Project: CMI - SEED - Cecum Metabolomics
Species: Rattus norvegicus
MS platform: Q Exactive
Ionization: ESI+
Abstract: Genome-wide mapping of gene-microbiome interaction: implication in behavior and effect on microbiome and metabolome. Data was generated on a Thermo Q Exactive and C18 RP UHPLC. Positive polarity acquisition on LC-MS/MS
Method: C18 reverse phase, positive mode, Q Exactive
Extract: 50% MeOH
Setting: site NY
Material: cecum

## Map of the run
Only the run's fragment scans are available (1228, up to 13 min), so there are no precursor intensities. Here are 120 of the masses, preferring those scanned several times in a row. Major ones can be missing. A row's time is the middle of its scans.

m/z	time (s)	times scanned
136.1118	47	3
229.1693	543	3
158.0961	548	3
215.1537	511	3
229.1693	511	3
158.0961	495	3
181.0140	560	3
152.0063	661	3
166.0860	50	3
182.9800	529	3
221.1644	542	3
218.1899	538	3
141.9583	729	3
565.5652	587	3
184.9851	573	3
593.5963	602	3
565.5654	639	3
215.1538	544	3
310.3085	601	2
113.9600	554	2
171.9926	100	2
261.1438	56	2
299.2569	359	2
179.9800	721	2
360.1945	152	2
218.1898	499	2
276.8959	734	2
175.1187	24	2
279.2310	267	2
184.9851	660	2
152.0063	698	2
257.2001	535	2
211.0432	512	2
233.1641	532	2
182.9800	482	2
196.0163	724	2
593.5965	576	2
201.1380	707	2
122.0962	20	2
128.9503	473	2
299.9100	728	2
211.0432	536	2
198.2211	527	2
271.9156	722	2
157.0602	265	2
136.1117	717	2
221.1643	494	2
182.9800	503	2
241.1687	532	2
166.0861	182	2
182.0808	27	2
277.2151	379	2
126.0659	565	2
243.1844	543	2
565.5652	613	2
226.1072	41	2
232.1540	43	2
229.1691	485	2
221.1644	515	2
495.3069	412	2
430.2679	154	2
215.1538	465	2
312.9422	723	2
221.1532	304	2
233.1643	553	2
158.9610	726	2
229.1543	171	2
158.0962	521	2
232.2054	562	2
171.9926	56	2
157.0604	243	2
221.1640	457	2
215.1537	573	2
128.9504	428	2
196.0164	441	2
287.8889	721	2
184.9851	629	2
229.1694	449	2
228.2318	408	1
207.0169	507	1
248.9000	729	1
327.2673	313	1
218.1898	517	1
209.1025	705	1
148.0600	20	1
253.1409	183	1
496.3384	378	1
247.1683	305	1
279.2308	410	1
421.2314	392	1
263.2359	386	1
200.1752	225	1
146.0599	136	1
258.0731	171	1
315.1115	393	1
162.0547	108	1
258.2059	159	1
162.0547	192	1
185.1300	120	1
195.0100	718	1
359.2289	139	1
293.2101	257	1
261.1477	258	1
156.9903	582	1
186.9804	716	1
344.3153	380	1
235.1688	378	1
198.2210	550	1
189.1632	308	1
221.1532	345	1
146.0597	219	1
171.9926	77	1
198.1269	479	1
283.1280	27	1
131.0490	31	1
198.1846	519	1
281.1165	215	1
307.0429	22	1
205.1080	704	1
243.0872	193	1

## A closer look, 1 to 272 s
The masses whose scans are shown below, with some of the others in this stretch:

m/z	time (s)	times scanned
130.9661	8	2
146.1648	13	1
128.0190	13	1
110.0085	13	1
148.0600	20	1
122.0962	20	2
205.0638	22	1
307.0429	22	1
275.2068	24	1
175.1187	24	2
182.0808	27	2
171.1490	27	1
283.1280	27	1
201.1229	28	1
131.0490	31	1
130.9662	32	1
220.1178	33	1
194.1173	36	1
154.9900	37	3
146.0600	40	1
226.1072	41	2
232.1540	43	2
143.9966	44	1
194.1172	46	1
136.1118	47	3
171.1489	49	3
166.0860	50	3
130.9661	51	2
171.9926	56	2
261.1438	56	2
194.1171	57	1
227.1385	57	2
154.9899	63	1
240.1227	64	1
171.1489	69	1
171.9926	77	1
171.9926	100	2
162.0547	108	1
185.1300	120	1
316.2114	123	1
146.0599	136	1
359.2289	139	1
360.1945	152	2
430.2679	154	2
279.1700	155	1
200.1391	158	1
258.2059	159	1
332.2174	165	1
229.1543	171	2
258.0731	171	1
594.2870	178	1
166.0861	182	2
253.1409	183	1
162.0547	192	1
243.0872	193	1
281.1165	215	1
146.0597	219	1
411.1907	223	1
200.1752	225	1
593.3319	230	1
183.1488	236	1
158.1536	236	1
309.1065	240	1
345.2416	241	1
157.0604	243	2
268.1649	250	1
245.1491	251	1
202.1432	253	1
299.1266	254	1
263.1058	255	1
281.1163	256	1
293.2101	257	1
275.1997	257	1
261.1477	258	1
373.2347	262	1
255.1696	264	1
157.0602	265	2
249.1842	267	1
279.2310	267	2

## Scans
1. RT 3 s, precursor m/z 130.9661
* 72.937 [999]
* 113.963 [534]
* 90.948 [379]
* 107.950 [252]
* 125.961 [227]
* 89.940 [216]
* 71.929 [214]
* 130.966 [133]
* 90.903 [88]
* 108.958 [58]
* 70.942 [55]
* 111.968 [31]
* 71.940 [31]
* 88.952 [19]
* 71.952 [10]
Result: Likely inorganic or metal-containing ion.

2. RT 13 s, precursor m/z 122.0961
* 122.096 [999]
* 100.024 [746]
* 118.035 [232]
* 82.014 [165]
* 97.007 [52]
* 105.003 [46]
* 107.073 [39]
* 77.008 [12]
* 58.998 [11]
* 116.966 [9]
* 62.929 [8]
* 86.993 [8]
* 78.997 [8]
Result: Tentative composition C8H12N+.

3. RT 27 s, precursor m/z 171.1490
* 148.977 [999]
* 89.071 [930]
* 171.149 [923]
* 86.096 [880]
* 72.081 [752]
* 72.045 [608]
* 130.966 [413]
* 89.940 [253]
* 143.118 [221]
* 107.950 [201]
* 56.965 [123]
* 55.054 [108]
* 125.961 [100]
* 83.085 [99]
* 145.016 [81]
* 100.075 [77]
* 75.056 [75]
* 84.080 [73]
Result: Ion C9H19N2O+, likely [M+H]+ of C9H18N2O; structure open.
Peak assignments: 55.054 C4H7+ loss of C5H12N2O; 72.045 C3H6NO+ loss of C6H13N; 72.081 C4H10N+ loss of C5H9NO; 75.056 C2H7N2O+ loss of C7H12; 83.085 C6H11+ loss of C3H8N2O; 84.080 C5H10N+ loss of C4H9NO; 86.096 C5H12N+ loss of C4H7NO; 89.071 C3H9N2O+ loss of C6H10; 100.075 C5H10NO+ loss of C4H9N; 143.118 C7H15N2O+ loss of C2H4; 171.149 C9H19N2O+ precursor

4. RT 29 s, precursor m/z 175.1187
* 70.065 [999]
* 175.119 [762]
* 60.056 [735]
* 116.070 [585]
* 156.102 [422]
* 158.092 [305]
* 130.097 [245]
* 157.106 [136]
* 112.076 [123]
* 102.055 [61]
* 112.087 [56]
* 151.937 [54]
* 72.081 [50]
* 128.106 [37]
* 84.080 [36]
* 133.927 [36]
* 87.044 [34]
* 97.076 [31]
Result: Level 2: Arginine | C6H14N4O2 | [M+H]+ | NC(=N)NCCCC(N)C(=O)O.
Peak assignments: 70.065 C4H8N+ loss of C2H7N3O2; 72.081 C4H10N+ loss of C2H5N3O2; 112.087 C5H10N3+ loss of CH5NO2; 116.070 C5H10NO2+ (*CCCC(N)C(=O)O); 130.097 C5H12N3O+ loss of CH3NO; 158.092 C6H12N3O2+ loss of NH3; 175.119 C6H15N4O2+ precursor

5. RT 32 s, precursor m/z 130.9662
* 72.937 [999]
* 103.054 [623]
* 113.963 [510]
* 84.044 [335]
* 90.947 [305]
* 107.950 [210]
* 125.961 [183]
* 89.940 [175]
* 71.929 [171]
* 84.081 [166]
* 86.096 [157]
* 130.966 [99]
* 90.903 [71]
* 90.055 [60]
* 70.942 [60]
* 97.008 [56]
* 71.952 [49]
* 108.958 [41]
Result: Likely iron adduct ion: FeC2H5NO2+.

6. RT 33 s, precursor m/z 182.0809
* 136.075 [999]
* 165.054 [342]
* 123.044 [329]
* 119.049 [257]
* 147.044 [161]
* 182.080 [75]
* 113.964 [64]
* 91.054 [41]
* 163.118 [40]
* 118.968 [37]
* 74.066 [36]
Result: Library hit: Tyrosine; C9H11NO3; [M+H]+; OC(=O)C(N)Cc1ccc(O)cc1.
Peak assignments: 91.054 C7H7+ loss of C2H5NO3; 119.049 C8H7O+ loss of CH5NO2; 123.044 C7H7O2+ loss of C2H5NO; 136.075 C8H10NO+ loss of CH2O2; 147.044 C9H7O2+ loss of H2O + NH3; 165.054 C9H9O3+ loss of NH3; 182.080 C9H12NO3+ precursor

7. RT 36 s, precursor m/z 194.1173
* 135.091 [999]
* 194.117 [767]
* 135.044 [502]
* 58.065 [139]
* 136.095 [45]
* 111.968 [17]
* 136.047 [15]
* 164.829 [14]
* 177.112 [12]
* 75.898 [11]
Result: Tentative composition C11H16NO2+.

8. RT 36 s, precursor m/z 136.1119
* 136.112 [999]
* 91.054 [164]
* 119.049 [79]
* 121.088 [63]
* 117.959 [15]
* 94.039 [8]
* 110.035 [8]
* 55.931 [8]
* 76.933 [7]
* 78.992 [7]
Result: Composition C9H14N+; not identified further.
Peak assignments: 91.054 C7H7+ loss of C2H7N; 121.088 C8H11N+•; 136.112 C9H14N+ precursor

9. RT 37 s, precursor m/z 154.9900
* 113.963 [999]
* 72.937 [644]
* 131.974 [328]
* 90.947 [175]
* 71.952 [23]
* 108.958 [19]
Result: Likely inorganic or metal-containing ion.

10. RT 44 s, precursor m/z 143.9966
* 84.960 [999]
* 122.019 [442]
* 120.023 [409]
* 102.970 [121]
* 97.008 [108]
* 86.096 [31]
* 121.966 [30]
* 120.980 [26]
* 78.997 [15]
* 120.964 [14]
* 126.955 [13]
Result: Likely inorganic or metal-containing ion. This scan alone may not settle the call.

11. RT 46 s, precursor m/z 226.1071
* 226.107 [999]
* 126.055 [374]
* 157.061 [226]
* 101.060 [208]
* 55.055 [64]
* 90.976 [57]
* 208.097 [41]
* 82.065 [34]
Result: Tentative composition C11H16NO4+.
Peak assignments: 55.055 C4H7+ loss of C7H9NO4; 82.065 C5H8N+ loss of C6H8O4; 101.060 C5H9O2+ loss of C6H7NO2; 126.055 C6H8NO2+ loss of C5H8O2; 208.097 C11H14NO3+ loss of H2O; 226.107 C11H16NO4+ precursor
Ranked candidates for C11H15NO4 [M+H]+: 5-(3-hydroxy-2-methyl-4-oxo-1-pyridinyl)pentanoic acid, Cc1c(O)c(=O)ccn1CCCCC(=O)O, p=0.35; something else, p=0.65

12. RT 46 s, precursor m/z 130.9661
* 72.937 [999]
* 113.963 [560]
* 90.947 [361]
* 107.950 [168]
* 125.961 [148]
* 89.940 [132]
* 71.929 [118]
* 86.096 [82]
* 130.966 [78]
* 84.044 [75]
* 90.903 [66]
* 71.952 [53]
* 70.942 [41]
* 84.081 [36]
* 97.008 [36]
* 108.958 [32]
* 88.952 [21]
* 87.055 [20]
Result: Likely inorganic or metal-containing ion.

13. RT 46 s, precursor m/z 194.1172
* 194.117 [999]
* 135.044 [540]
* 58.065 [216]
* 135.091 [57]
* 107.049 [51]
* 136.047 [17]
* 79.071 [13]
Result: [M]+ of C11H16NO2; best candidate, uncertain: (4-carboxyphenyl)methyl-trimethylazanium, C[N+](C)(C)Cc1ccc(C(=O)O)cc1.
Peak assignments: 58.065 C3H8N+ loss of C8H8O2; 107.049 C7H7O+ loss of C4H9NO; 135.044 C8H7O2+ loss of C3H9N; 194.117 C11H16NO2+ precursor
Ranked candidates for C11H16NO2 [M]+: (4-carboxyphenyl)methyl-trimethylazanium, C[N+](C)(C)Cc1ccc(C(=O)O)cc1, p=0.58; (3-carboxyphenyl)methyl-trimethylazanium, C[N+](C)(C)Cc1cccc(C(=O)O)c1, p=0.06; something else, p=0.36

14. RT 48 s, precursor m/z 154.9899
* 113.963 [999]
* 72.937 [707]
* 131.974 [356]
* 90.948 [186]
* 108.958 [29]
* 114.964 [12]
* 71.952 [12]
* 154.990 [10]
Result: Likely inorganic or metal-containing ion.

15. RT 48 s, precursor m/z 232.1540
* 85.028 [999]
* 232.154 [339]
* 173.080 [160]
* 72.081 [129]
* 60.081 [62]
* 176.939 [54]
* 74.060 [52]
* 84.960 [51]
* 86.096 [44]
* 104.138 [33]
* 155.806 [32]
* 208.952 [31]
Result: Level 3: CAR 4:0 | C11H21NO4 | [M+H]+. The spectrum gives chain length, not branching or attachment site.
Peak assignments: 60.081 C3H10N+ loss of C8H12O4; 72.081 C4H10N+ loss of C7H12O4; 74.060 C3H8NO+ loss of C8H14O3; 85.028 C4H5O2+ loss of C7H17NO2; 86.096 C5H12N+ loss of C6H10O4; 173.080 C8H13O4+ loss of C3H9N; 232.154 C11H22NO4+ precursor

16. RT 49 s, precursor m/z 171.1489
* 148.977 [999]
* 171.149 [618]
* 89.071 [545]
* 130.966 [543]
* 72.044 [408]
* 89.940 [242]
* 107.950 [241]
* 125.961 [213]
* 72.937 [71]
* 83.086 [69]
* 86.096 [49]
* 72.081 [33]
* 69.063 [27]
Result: Tentative composition C9H19N2O+. Some main peaks are unassigned, so the spectrum may be mixed.

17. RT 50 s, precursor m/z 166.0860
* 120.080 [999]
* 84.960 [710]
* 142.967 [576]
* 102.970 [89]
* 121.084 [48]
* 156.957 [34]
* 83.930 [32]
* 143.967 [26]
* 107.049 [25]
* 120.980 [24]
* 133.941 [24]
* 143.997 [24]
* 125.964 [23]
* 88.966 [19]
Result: [M+H]+ of C9H11NO2, probably Phenylalanine, NC(Cc1ccccc1)C(=O)O. Some main peaks are unassigned, so the spectrum may be mixed.

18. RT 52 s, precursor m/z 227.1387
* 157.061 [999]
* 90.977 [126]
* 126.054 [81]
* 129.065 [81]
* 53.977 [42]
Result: [M+H]+ of C11H18N2O3; best candidate, uncertain: pentobarbital, CCCC(C)C1(CC)C(=O)NC(=O)NC1=O. This scan alone may not settle the call.
Peak assignments: 126.054 C6H8NO2+ loss of C5H11NO; 129.065 C5H9N2O2+ loss of C6H10O; 157.061 C6H9N2O3+ loss of C5H10
Ranked candidates for C11H18N2O3 [M+H]+: pentobarbital, CCCC(C)C1(CC)C(=O)NC(=O)NC1=O, p=0.58; Amobarbital, CCC1(CCC(C)C)C(=O)N=C(O)NC1=O, p=0.13; 5-ethyl-5-pentan-3-yl-1,3-diazinane-2,4,6-trione, CCC(CC)C1(CC)C(=O)NC(=O)NC1=O, p=0.07; something else, p=0.22

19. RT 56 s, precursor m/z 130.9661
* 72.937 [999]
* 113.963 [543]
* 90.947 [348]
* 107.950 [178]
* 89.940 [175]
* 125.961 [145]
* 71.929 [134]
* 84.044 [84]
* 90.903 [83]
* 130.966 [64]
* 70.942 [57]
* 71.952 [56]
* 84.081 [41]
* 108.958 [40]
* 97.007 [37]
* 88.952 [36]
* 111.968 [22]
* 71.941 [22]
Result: Likely inorganic or metal-containing ion.

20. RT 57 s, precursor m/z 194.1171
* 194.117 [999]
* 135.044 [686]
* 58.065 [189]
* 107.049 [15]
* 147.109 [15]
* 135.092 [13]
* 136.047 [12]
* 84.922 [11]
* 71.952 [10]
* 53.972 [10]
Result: [M]+ of C11H16NO2; best candidate, uncertain: (4-carboxyphenyl)methyl-trimethylazanium, C[N+](C)(C)Cc1ccc(C(=O)O)cc1.
Peak assignments: 58.065 C3H8N+ loss of C8H8O2; 135.044 C8H7O2+ loss of C3H9N; 194.117 C11H16NO2+ precursor
Ranked candidates for C11H16NO2 [M]+: (4-carboxyphenyl)methyl-trimethylazanium, C[N+](C)(C)Cc1ccc(C(=O)O)cc1, p=0.58; (3-carboxyphenyl)methyl-trimethylazanium, C[N+](C)(C)Cc1cccc(C(=O)O)c1, p=0.06; something else, p=0.36

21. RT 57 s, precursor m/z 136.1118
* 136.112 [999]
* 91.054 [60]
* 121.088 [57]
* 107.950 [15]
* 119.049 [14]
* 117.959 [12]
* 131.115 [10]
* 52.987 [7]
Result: Composition C9H14N+; not identified further.
Peak assignments: 91.054 C7H7+ loss of C2H7N; 121.088 C8H11N+•; 136.112 C9H14N+ precursor

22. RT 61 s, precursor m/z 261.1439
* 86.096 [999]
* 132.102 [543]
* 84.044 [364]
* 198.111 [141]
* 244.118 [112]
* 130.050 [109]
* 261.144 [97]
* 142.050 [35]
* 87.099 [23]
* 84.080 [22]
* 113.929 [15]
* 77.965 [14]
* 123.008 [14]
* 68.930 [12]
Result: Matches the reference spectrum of gamma-Glutamylleucine. Formula C11H20N2O5, ion [M+H]+, structure CC(C)CC(N=C(O)CCC(N)C(=O)O)C(=O)O. Regioisomers cannot be ruled out by MS2.
Peak assignments: 84.044 C4H6NO+ loss of C7H15NO4; 86.096 C5H12N+ loss of C6H9NO5; 130.050 C5H8NO3+ loss of C6H13NO2; 132.102 C6H14NO2+ loss of C5H7NO3; 142.050 C6H8NO3+ loss of C5H13NO2; 198.111 C10H16NO3+ loss of CH5NO2; 244.118 C11H18NO5+ loss of NH3; 261.144 C11H21N2O5+ precursor

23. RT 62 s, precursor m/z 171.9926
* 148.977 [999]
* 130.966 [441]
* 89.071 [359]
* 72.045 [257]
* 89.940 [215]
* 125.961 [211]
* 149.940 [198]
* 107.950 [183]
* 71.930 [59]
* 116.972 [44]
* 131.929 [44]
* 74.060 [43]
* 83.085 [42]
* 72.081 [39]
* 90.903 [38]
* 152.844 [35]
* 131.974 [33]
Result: Likely inorganic or metal-containing ion.

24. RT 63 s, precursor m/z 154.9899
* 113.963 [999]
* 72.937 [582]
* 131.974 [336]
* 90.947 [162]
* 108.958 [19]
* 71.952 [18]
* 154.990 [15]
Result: Likely inorganic or metal-containing ion.

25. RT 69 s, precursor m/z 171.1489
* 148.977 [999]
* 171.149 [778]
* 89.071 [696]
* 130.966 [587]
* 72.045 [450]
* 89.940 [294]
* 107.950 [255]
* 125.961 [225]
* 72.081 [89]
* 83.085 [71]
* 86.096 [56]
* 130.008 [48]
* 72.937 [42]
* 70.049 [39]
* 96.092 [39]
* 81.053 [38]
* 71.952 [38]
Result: Tentative composition C9H19N2O+. Some main peaks are unassigned, so the spectrum may be mixed.

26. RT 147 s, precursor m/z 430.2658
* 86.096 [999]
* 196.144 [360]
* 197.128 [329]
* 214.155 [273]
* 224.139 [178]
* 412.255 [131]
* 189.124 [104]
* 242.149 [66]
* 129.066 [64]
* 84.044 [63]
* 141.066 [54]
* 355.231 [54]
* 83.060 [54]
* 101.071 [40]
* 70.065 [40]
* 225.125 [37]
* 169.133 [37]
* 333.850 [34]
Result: Ion C19H36N5O6+, likely [M+H]+ of C19H35N5O6; structure open. Class: Polypeptides.
Peak assignments: 70.065 C4H8N+; 83.060 C4H7N2+; 84.044 C4H6NO+; 86.096 C5H12N+; 101.071 C4H9N2O+; 129.066 C5H9N2O2+; 141.066 C6H9N2O2+; 196.144 C10H18N3O+; 197.128 C10H17N2O2+; 214.155 C10H20N3O2+; 224.139 C11H18N3O2+; 242.149 C11H20N3O3+ loss of C8H16N2O3; 412.255 C19H34N5O5+ loss of H2O
Ranked candidates for C19H35N5O6 [M+H]+: CC(C)CC(NC(=O)C(N)CCC(N)=O)C(=O)NC(CC(C)C)C(=O)NCC(=O)O, p=0.17; something else, p=0.83

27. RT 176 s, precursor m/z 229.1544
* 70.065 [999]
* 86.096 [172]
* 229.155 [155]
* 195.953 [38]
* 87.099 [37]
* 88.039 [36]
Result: Ion C11H21N2O3+, likely [M+H]+ of C11H20N2O3; structure open. Class: Carboxylic acids and derivatives.
Peak assignments: 70.065 C4H8N+ loss of C7H13NO3; 86.096 C5H12N+ loss of C6H9NO3; 229.155 C11H21N2O3+ precursor
Ranked candidates for C11H20N2O3 [M+H]+: Pro-ile, CCC(C)C(NC(=O)C1CCCN1)C(=O)O, p=0.11; something else, p=0.89

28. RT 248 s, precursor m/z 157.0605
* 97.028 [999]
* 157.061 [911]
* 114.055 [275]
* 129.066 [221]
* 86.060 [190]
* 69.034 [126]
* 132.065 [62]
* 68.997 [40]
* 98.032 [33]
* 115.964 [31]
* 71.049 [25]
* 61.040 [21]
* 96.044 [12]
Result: Composition C6H9N2O3+; not identified further. May be an in-source fragment.
Peak assignments: 69.034 C4H5O+ loss of C2H4N2O2; 86.060 C4H8NO+ loss of C2HNO2; 97.028 C5H5O2+ loss of CH4N2O; 114.055 C5H8NO2+ loss of HNCO; 129.066 C5H9N2O2+ loss of CO; 157.061 C6H9N2O3+ precursor

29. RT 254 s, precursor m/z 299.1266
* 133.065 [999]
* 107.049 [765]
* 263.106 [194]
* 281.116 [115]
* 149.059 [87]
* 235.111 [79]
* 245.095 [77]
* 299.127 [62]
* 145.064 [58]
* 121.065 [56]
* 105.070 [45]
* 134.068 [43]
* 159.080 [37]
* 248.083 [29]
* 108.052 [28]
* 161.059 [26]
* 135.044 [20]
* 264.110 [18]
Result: [M+H]+, C18H18O4, c1ccc(CC2COC(=O)C2Cc2cccc(O)c2)cc1O, Enterolactone [level 2].
Peak assignments: 105.070 C8H9+ loss of C10H10O4; 107.049 C7H7O+ (*Cc1cccc(O)c1); 121.065 C8H9O+ loss of C10H10O3; 133.065 C9H9O+ loss of C9H10O3; 135.044 C8H7O2+ loss of C10H12O2; 145.064 C10H9O+ loss of C8H10O3; 149.059 C9H9O2+ loss of C9H10O2; 159.080 C11H11O+ loss of C7H8O3; 161.059 C10H9O2+ loss of C8H10O2; 235.111 C17H15O+ loss of CH2O2 + H2O; 245.095 C18H13O+ loss of 3 H2O; 263.106 C18H15O2+ loss of 2 H2O; 281.116 C18H17O3+ loss of H2O; 299.127 C18H19O4+ precursor

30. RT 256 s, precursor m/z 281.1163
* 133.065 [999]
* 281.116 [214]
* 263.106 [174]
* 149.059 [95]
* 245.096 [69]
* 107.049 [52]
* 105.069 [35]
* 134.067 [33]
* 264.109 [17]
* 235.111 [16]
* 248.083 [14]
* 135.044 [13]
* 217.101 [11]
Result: Elutes with scan 29, and together they fit one molecule, C18H18O4, as [M+H]+ there and [M+H-H2O]+ here. The ion is then C18H17O3+.
Peak assignments: 107.049 C7H7O+ loss of C11H10O2; 133.065 C9H9O+ loss of C9H8O2; 149.059 C9H9O2+ loss of C9H8O; 245.096 C18H13O+ loss of 2 H2O; 263.106 C18H15O2+ loss of H2O; 281.116 C18H17O3+ precursor

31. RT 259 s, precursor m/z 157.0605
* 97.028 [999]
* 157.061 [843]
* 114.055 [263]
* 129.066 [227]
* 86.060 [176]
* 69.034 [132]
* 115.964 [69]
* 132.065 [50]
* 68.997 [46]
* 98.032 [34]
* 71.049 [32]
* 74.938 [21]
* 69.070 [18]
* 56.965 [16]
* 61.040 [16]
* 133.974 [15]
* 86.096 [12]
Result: Composition C6H9N2O3+; not identified further. Class: Diazines. May be an in-source fragment.
Peak assignments: 68.997 C3HO2+ loss of C3H8N2O; 69.034 C4H5O+ loss of C2H4N2O2; 86.060 C4H8NO+ loss of C2HNO2; 97.028 C5H5O2+ loss of CH4N2O; 114.055 C5H8NO2+ loss of HNCO; 129.066 C5H9N2O2+ loss of CO; 157.061 C6H9N2O3+ precursor

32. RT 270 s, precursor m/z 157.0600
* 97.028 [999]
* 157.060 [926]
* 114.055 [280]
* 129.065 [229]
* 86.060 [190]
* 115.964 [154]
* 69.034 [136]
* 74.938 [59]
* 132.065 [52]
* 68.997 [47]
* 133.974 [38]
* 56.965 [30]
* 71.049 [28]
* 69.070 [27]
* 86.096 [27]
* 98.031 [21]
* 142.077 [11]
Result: Composition C6H9N2O3+; not identified further. Class: Diazines. May be an in-source fragment.
Peak assignments: 68.997 C3HO2+ loss of C3H8N2O; 69.034 C4H5O+ loss of C2H4N2O2; 86.060 C4H8NO+ loss of C2HNO2; 97.028 C5H5O2+ loss of CH4N2O; 114.055 C5H8NO2+ loss of HNCO; 129.065 C5H9N2O2+ loss of CO; 157.060 C6H9N2O3+ precursor

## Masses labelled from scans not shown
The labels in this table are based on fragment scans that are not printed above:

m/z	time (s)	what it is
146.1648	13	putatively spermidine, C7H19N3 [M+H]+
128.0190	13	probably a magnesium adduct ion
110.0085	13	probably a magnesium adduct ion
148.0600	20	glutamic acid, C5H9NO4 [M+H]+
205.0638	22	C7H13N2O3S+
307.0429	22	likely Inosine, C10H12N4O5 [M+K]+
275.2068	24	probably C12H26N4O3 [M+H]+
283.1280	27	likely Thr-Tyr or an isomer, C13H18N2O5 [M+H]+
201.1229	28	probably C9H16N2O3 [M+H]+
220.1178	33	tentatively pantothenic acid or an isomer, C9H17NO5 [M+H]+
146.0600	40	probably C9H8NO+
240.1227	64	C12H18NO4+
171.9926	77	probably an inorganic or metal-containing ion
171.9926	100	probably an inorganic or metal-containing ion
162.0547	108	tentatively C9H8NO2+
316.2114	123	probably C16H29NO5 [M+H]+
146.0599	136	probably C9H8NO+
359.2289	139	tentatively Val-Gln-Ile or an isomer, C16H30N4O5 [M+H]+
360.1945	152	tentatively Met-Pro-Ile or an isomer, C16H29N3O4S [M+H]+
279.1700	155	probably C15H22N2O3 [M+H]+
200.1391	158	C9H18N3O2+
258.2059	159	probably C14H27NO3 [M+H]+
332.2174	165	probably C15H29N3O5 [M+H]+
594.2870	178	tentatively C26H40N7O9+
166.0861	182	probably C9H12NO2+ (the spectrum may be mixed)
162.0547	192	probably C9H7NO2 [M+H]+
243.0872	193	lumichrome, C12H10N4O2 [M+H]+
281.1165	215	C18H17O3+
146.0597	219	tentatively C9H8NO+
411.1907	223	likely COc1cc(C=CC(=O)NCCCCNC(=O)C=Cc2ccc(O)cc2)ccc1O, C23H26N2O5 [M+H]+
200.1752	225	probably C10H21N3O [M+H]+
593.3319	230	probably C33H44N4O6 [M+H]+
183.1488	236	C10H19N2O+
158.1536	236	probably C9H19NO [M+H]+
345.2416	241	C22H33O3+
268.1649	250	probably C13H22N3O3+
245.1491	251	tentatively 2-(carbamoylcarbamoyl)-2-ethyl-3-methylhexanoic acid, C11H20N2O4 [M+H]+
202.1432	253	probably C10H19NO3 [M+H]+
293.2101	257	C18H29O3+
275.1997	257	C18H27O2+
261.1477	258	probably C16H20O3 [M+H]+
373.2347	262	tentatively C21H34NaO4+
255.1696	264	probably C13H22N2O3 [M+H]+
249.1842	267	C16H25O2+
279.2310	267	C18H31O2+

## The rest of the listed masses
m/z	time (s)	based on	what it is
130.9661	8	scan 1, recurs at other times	probably an inorganic or metal-containing ion (perhaps background, or a peak's tail)
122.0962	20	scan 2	tentatively C8H12N+
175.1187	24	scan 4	putatively Arginine, C6H14N4O2 [M+H]+
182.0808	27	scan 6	putatively Tyrosine, C9H11NO3 [M+H]+
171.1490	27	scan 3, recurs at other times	probably C9H18N2O [M+H]+ (perhaps background, or a peak's tail)
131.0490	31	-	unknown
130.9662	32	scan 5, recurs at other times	probably an iron adduct ion (perhaps background, or a peak's tail)
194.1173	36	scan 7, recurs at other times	tentatively C11H16NO2+ (perhaps background, or a peak's tail)
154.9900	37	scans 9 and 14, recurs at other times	probably an inorganic or metal-containing ion (perhaps background, or a peak's tail)
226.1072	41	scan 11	tentatively C11H16NO4+
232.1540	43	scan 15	CAR 4:0, C11H21NO4 [M+H]+
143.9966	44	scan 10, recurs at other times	probably an inorganic or metal-containing ion (perhaps background, or a peak's tail)
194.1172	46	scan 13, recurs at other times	tentatively (4-carboxyphenyl)methyl-trimethylazanium, C11H16NO2 [M]+, usually a lab contaminant (perhaps background, or a peak's tail)
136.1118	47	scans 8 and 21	C9H14N+
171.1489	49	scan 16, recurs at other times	tentatively C9H19N2O+ (the spectrum may be mixed) (perhaps background, or a peak's tail)
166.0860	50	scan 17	likely Phenylalanine, C9H11NO2 [M+H]+ (the spectrum may be mixed)
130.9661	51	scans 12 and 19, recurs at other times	probably an inorganic or metal-containing ion (perhaps background, or a peak's tail)
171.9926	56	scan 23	probably an inorganic or metal-containing ion
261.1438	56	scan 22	putatively gamma-Glutamylleucine or an isomer, C11H20N2O5 [M+H]+
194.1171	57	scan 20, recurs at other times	tentatively (4-carboxyphenyl)methyl-trimethylazanium, C11H16NO2 [M]+, usually a lab contaminant (perhaps background, or a peak's tail)
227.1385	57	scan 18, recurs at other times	tentatively pentobarbital, C11H18N2O3 [M+H]+ (perhaps background, or a peak's tail)
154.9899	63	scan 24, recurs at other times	probably an inorganic or metal-containing ion (perhaps background, or a peak's tail)
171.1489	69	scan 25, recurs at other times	tentatively C9H19N2O+ (the spectrum may be mixed) (perhaps background, or a peak's tail)
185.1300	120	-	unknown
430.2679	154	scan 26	probably C19H35N5O6 [M+H]+
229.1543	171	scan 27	probably C11H20N2O3 [M+H]+
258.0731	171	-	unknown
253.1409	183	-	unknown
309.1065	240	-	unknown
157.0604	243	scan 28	C6H9N2O3+
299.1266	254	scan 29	putatively Enterolactone, C18H18O4 [M+H]+
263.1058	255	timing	probably [M+H-2H2O]+ of the molecule that gives 299.1266 (putatively Enterolactone)
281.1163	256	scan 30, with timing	probably [M+H-H2O]+ of the molecule that gives 299.1266 (putatively Enterolactone)
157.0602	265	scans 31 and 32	C6H9N2O3+

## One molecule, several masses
- At 254 s, 3 masses probably come from one molecule, putatively Enterolactone (C18H18O4): 299.1266 [M+H]+, 281.1163 [M+H-H2O]+ and 263.1058 [M+H-2H2O]+.